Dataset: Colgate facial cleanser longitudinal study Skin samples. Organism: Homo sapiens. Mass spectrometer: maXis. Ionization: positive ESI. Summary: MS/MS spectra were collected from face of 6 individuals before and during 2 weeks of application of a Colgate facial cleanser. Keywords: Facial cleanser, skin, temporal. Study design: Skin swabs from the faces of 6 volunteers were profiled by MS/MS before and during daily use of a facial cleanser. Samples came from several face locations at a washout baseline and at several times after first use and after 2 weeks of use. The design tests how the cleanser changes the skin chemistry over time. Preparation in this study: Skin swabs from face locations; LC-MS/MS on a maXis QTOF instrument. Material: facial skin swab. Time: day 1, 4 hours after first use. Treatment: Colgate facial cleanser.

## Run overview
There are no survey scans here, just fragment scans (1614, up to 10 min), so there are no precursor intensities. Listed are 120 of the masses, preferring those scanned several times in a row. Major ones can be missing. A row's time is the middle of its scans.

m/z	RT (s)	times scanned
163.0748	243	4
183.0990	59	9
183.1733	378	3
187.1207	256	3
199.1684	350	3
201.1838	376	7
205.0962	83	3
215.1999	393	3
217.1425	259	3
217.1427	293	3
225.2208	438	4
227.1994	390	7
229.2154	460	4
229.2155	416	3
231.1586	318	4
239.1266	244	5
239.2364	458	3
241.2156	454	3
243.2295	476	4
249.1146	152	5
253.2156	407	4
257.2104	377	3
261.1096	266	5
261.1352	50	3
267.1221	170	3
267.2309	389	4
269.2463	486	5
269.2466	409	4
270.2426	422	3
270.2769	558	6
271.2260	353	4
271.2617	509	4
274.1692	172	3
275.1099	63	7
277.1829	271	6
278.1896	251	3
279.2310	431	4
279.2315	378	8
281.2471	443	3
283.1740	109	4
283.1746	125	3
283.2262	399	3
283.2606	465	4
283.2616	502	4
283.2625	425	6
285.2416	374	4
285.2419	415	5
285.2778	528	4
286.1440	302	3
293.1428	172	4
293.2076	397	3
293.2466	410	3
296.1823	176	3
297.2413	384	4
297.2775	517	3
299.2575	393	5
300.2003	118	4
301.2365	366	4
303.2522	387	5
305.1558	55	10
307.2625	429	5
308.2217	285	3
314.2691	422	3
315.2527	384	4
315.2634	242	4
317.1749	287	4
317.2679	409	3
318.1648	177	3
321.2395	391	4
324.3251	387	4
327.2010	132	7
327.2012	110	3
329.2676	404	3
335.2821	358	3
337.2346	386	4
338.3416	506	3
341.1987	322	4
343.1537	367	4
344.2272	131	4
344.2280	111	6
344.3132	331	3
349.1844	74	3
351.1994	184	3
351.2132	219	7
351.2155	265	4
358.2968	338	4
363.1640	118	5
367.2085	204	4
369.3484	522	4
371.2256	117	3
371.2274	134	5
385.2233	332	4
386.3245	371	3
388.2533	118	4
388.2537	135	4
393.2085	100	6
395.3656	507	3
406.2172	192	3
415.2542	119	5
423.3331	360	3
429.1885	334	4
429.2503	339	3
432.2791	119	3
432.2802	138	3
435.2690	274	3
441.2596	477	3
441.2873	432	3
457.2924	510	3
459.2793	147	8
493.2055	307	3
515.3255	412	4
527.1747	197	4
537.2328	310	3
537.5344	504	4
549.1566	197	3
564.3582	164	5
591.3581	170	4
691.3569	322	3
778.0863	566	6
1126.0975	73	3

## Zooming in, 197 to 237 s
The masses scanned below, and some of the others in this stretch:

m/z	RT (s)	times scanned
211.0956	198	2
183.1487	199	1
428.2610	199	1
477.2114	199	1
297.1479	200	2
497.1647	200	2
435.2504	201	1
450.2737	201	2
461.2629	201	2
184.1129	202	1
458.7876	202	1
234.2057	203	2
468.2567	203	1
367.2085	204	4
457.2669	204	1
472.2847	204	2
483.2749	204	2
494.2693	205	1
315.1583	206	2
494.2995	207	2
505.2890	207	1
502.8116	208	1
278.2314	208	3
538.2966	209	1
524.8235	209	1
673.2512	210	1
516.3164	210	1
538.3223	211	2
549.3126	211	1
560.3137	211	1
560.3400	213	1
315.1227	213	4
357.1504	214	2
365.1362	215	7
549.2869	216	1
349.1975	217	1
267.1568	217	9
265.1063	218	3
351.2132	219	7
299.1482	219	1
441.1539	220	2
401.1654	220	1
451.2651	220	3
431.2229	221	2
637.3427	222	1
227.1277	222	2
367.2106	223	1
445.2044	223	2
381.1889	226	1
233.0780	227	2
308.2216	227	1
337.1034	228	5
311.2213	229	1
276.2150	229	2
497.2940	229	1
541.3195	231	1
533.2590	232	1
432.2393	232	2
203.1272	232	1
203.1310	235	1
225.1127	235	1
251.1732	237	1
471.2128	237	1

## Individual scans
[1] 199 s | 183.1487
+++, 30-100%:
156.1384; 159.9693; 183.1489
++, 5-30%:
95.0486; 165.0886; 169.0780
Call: Composition C10H19N2O+; not identified further. Estimated probability 0.96.
Assigned peaks: 183.1489: precursor | 156.1384: C9H18NO+ loss of HCN | 95.0486: C6H7O+ loss of C4H12N2

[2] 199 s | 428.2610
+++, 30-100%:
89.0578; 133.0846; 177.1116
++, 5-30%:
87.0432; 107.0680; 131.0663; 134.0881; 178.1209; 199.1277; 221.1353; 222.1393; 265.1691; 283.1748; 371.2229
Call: Tentative composition C22H38NO7+. The call may need more than this one scan. Estimated probability 0.54.
Assigned peaks: 283.1748: C12H27O7+ | 178.1209: C11H16NO+ | 177.1116: C8H17O4+ | 133.0846: C6H13O3+ | 87.0432: C4H7O2+

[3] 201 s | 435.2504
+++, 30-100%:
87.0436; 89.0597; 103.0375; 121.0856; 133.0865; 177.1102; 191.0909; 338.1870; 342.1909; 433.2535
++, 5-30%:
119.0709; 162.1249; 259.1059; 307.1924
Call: Fragments with one fitting formula: 121.0856 C5H13O3+, 89.0597 C4H9O2+, 87.0436 C4H7O2+. Possible markers: 89.0597 (polyethylene glycol unit). No confident formula. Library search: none.

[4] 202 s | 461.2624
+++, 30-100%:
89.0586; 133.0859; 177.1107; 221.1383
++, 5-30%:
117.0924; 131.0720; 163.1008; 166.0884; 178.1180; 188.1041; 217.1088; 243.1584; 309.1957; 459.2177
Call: Fragments with one fitting formula: 89.0586 C4H9O2+. Possible markers: 89.0586 (polyethylene glycol unit). No confident formula. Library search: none.

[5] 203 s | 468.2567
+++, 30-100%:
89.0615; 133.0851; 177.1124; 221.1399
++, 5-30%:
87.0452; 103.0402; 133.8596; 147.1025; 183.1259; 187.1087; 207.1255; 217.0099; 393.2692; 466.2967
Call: Fragments with one fitting formula: 87.0452 C4H7O2+. No confident formula. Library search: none.

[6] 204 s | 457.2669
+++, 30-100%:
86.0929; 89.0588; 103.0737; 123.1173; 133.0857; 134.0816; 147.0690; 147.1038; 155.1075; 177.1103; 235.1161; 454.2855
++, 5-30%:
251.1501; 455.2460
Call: Fragments with one fitting formula: 155.1075 C9H15O2+, 134.0816 C5H12NO3+, 123.1173 C9H15+, 89.0588 C4H9O2+. Possible markers: 89.0588 (polyethylene glycol unit). No confident formula. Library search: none.

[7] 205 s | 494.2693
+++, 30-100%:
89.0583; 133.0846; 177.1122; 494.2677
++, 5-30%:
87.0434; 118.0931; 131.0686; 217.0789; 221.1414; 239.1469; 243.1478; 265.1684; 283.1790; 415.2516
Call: Fragments with one fitting formula: 89.0583 C4H9O2+, 87.0434 C4H7O2+. Possible markers: 89.0583 (polyethylene glycol unit). No confident formula. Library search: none.

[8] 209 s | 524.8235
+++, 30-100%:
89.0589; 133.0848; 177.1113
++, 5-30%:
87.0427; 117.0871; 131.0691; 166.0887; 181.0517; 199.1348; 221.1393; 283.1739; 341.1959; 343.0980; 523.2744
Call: Fragments with one fitting formula: 89.0589 C4H9O2+, 87.0427 C4H7O2+. Possible markers: 89.0589 (polyethylene glycol unit). No confident formula. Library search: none.

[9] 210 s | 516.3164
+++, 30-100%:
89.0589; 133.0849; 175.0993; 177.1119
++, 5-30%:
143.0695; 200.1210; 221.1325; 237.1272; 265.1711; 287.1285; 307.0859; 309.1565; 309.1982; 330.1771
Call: Tentative composition C26H46NO9+. Estimated probability 0.56.
Assigned peaks: 330.1771: C12H28NO9+ | 237.1272: C17H17O+ | 221.1325: C17H17+ | 177.1119: C8H17O4+ | 143.0695: C7H11O3+ | 133.0849: C6H13O3+ | 89.0589: C4H9O2+

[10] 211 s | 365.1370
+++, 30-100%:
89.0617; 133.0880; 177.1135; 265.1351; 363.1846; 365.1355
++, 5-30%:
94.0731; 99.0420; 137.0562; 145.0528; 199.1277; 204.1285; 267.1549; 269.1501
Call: No confident formula. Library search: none.

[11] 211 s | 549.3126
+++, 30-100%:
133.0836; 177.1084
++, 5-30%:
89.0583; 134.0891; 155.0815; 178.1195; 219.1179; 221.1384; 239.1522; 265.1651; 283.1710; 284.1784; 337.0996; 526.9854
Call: Fragments with one fitting formula: 89.0583 C4H9O2+. Possible markers: 89.0583 (polyethylene glycol unit). No confident formula. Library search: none.

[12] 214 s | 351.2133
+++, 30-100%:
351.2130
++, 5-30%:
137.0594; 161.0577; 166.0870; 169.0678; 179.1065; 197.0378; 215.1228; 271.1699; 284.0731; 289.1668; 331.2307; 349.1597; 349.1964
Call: Tentative composition C20H31O5+. A better scan would help confirm this.

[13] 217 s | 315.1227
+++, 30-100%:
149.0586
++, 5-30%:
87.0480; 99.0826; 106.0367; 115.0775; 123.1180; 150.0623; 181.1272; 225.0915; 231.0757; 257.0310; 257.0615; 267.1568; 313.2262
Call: Tentative composition C18H19O5+. Estimated probability 0.63.
Chance of each structure for C18H18O5 [M+H]+: 11% Diethylene glycol dibenzoate, O=C(OCCOCCOC(=O)c1ccccc1)c1ccccc1 | 89% other
Assigned peaks: 225.0915: C15H13O2+ loss of C3H6O3 | 149.0586: C9H9O2+

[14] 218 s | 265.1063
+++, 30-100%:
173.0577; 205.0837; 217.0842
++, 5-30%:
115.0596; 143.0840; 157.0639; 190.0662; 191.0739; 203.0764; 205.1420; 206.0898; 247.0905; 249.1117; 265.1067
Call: Composition C14H17O5+; not identified further. A better scan would help confirm this. Some main peaks are unassigned, so the spectrum may be mixed.

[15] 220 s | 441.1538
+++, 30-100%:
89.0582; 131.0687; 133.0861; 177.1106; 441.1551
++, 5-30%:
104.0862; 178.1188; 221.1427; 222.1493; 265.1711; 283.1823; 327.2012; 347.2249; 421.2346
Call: Composition C22H26NaO8+; not identified further. Another ion of the same compound would help confirm this.

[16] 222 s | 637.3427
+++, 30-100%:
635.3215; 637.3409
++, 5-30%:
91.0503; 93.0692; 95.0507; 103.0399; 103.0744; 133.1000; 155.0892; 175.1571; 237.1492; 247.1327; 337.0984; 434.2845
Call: No confident formula. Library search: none.

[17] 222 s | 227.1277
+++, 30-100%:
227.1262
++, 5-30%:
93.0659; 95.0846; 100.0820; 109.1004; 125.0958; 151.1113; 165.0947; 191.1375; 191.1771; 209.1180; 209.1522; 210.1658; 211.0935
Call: Tentative composition C12H19O4+.

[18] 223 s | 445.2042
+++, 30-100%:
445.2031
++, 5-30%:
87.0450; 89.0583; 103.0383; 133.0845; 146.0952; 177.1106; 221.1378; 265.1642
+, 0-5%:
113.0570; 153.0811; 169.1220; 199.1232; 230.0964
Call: Fragments with one fitting formula: 103.0383 C4H7O3+, 89.0583 C4H9O2+, 87.0450 C4H7O2+. Possible markers: 89.0583 (polyethylene glycol unit). No confident formula. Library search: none.

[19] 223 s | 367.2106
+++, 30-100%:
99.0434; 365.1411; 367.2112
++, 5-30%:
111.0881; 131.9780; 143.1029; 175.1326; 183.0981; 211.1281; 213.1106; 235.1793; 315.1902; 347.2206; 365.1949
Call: Tentative composition C20H31O6+. A better scan would help confirm this.

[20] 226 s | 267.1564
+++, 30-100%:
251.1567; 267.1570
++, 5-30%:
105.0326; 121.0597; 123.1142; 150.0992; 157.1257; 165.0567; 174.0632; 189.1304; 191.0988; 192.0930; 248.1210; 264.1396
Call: Tentative composition C15H23O4+. A better scan would help confirm this. Some main peaks are unassigned, so the spectrum may be mixed.

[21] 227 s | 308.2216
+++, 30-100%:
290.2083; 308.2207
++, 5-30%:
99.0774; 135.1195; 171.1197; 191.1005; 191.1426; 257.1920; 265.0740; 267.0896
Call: Composition C18H30NO3+; not identified further. A better scan would help confirm this.

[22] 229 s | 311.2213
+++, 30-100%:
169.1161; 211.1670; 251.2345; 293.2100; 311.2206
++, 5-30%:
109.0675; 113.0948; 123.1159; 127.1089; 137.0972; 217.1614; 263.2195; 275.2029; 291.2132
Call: Likely formula C18H30O4 ([M+H]+, ion C18H31O4+). Some main peaks are unassigned, so the spectrum may be mixed.

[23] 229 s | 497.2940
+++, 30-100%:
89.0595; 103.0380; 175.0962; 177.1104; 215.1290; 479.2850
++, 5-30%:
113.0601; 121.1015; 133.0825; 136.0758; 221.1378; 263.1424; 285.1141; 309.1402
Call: Tentative composition C23H45O11+. Estimated probability 0.58.
Chance of each structure for C23H44O11 [M+H]+: 20% C#CCOCCOCCOCCOCCOCCOCCOCCOCCOCCOCCO | 6% CC(=O)OCCOCCOCCOCCOCCOCCOCCOCCC(=O)OC(C)(C)C | 4% CC(C)(C)OC(=O)CCOCCOCCOCCOCCOCCOCCOCCOCC=O | 4% COC(=O)CCOCCOCCOCCOCCOCCOCCOCCC(=O)OC(C)(C)C | 3% C=CCOCCOCCOCCOCCOCCOCCOCCOCCOCCOC(C)=O | 63% other
Assigned peaks: 479.2850: C23H43O10+ loss of H2O | 263.1424: C19H19O+ | 221.1378: C10H21O5+ | 215.1290: C11H19O4+ | 177.1104: C8H17O4+ | 175.0962: C8H15O4+ | 121.1015: C9H13+ | 113.0601: C6H9O2+ | 103.0380: C4H7O3+ | 89.0595: C4H9O2+

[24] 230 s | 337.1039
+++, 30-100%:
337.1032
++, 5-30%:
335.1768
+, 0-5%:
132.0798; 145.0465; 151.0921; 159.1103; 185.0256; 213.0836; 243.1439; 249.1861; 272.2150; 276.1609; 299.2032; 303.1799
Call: Tentative composition C18H18NaO5+. Another ion of the same compound would help confirm this.

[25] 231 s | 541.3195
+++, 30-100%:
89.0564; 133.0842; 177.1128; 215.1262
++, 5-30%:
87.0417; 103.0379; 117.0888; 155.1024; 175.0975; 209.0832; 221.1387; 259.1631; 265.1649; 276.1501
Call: Tentative composition C25H49O12+. Estimated probability 0.62.
Chance of each structure for C25H48O12 [M+H]+: 19% C#CCOCCOCCOCCOCCOCCOCCOCCOCCOCCOCCOCCO | 81% other
Assigned peaks: 265.1649: C12H25O6+ | 221.1387: C10H21O5+ | 215.1262: C11H19O4+ | 177.1128: C8H17O4+ | 175.0975: C8H15O4+ | 103.0379: C4H7O3+

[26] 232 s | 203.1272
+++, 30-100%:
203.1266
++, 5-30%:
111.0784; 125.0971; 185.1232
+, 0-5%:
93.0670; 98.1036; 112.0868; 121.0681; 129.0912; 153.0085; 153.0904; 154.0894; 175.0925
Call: Composition C10H19O4+; not identified further. A better scan would help confirm this.

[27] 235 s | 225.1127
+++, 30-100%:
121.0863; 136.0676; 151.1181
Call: Tentative composition C12H17O4+. A better scan would help confirm this.

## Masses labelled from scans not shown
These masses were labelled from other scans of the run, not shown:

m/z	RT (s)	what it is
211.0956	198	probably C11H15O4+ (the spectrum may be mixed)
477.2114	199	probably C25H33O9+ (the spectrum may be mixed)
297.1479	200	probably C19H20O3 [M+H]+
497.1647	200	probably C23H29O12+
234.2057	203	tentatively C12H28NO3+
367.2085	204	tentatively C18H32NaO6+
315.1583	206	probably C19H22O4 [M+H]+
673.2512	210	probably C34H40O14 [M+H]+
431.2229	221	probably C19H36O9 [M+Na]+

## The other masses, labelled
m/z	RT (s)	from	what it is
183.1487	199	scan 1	C10H19N2O+
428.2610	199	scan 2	tentatively C22H38NO7+, in a PEG-type series, so probably a contaminant
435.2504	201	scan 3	not assigned
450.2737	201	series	probably a PEG-type polymer or detergent, one of a series 44.026 Da apart in neutral mass
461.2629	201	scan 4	not assigned
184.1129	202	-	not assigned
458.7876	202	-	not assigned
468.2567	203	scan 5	not assigned
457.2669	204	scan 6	not assigned
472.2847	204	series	probably a PEG-type polymer or detergent, one of a series 44.026 Da apart in neutral mass
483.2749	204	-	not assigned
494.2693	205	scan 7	not assigned
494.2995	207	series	probably a PEG-type polymer or detergent, one of a series 44.026 Da apart in neutral mass
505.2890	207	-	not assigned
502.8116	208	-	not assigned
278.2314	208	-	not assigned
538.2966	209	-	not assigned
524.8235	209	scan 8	not assigned
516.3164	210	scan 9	tentatively C26H46NO9+, in a PEG-type series, so probably a contaminant
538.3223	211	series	probably a PEG-type polymer or detergent, one of a series 44.026 Da apart in neutral mass
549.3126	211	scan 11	not assigned
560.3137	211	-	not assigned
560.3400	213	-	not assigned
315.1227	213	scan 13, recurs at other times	tentatively C18H19O5+ (perhaps background, or a peak's tail)
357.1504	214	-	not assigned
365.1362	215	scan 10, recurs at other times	not assigned (perhaps background, or a peak's tail)
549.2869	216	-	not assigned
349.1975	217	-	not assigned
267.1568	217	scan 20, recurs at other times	tentatively C15H23O4+ (the spectrum may be mixed) (perhaps background, or a peak's tail)
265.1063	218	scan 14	probably C14H17O5+ (the spectrum may be mixed)
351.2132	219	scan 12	tentatively C20H31O5+
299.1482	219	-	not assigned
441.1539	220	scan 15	probably C22H26NaO8+
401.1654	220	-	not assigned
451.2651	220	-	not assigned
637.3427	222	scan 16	not assigned
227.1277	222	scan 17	tentatively C12H19O4+
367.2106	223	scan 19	tentatively C20H31O6+
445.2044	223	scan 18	not assigned
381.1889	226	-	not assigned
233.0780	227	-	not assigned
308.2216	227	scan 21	probably C18H30NO3+
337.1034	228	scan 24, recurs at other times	tentatively C18H18NaO5+ (perhaps background, or a peak's tail)
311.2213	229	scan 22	probably C18H30O4 [M+H]+ (the spectrum may be mixed)
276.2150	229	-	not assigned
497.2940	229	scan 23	tentatively C23H45O11+
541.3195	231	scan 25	tentatively C25H49O12+
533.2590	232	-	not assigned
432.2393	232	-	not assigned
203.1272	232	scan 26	probably C10H19O4+
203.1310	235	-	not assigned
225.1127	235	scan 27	tentatively C12H17O4+
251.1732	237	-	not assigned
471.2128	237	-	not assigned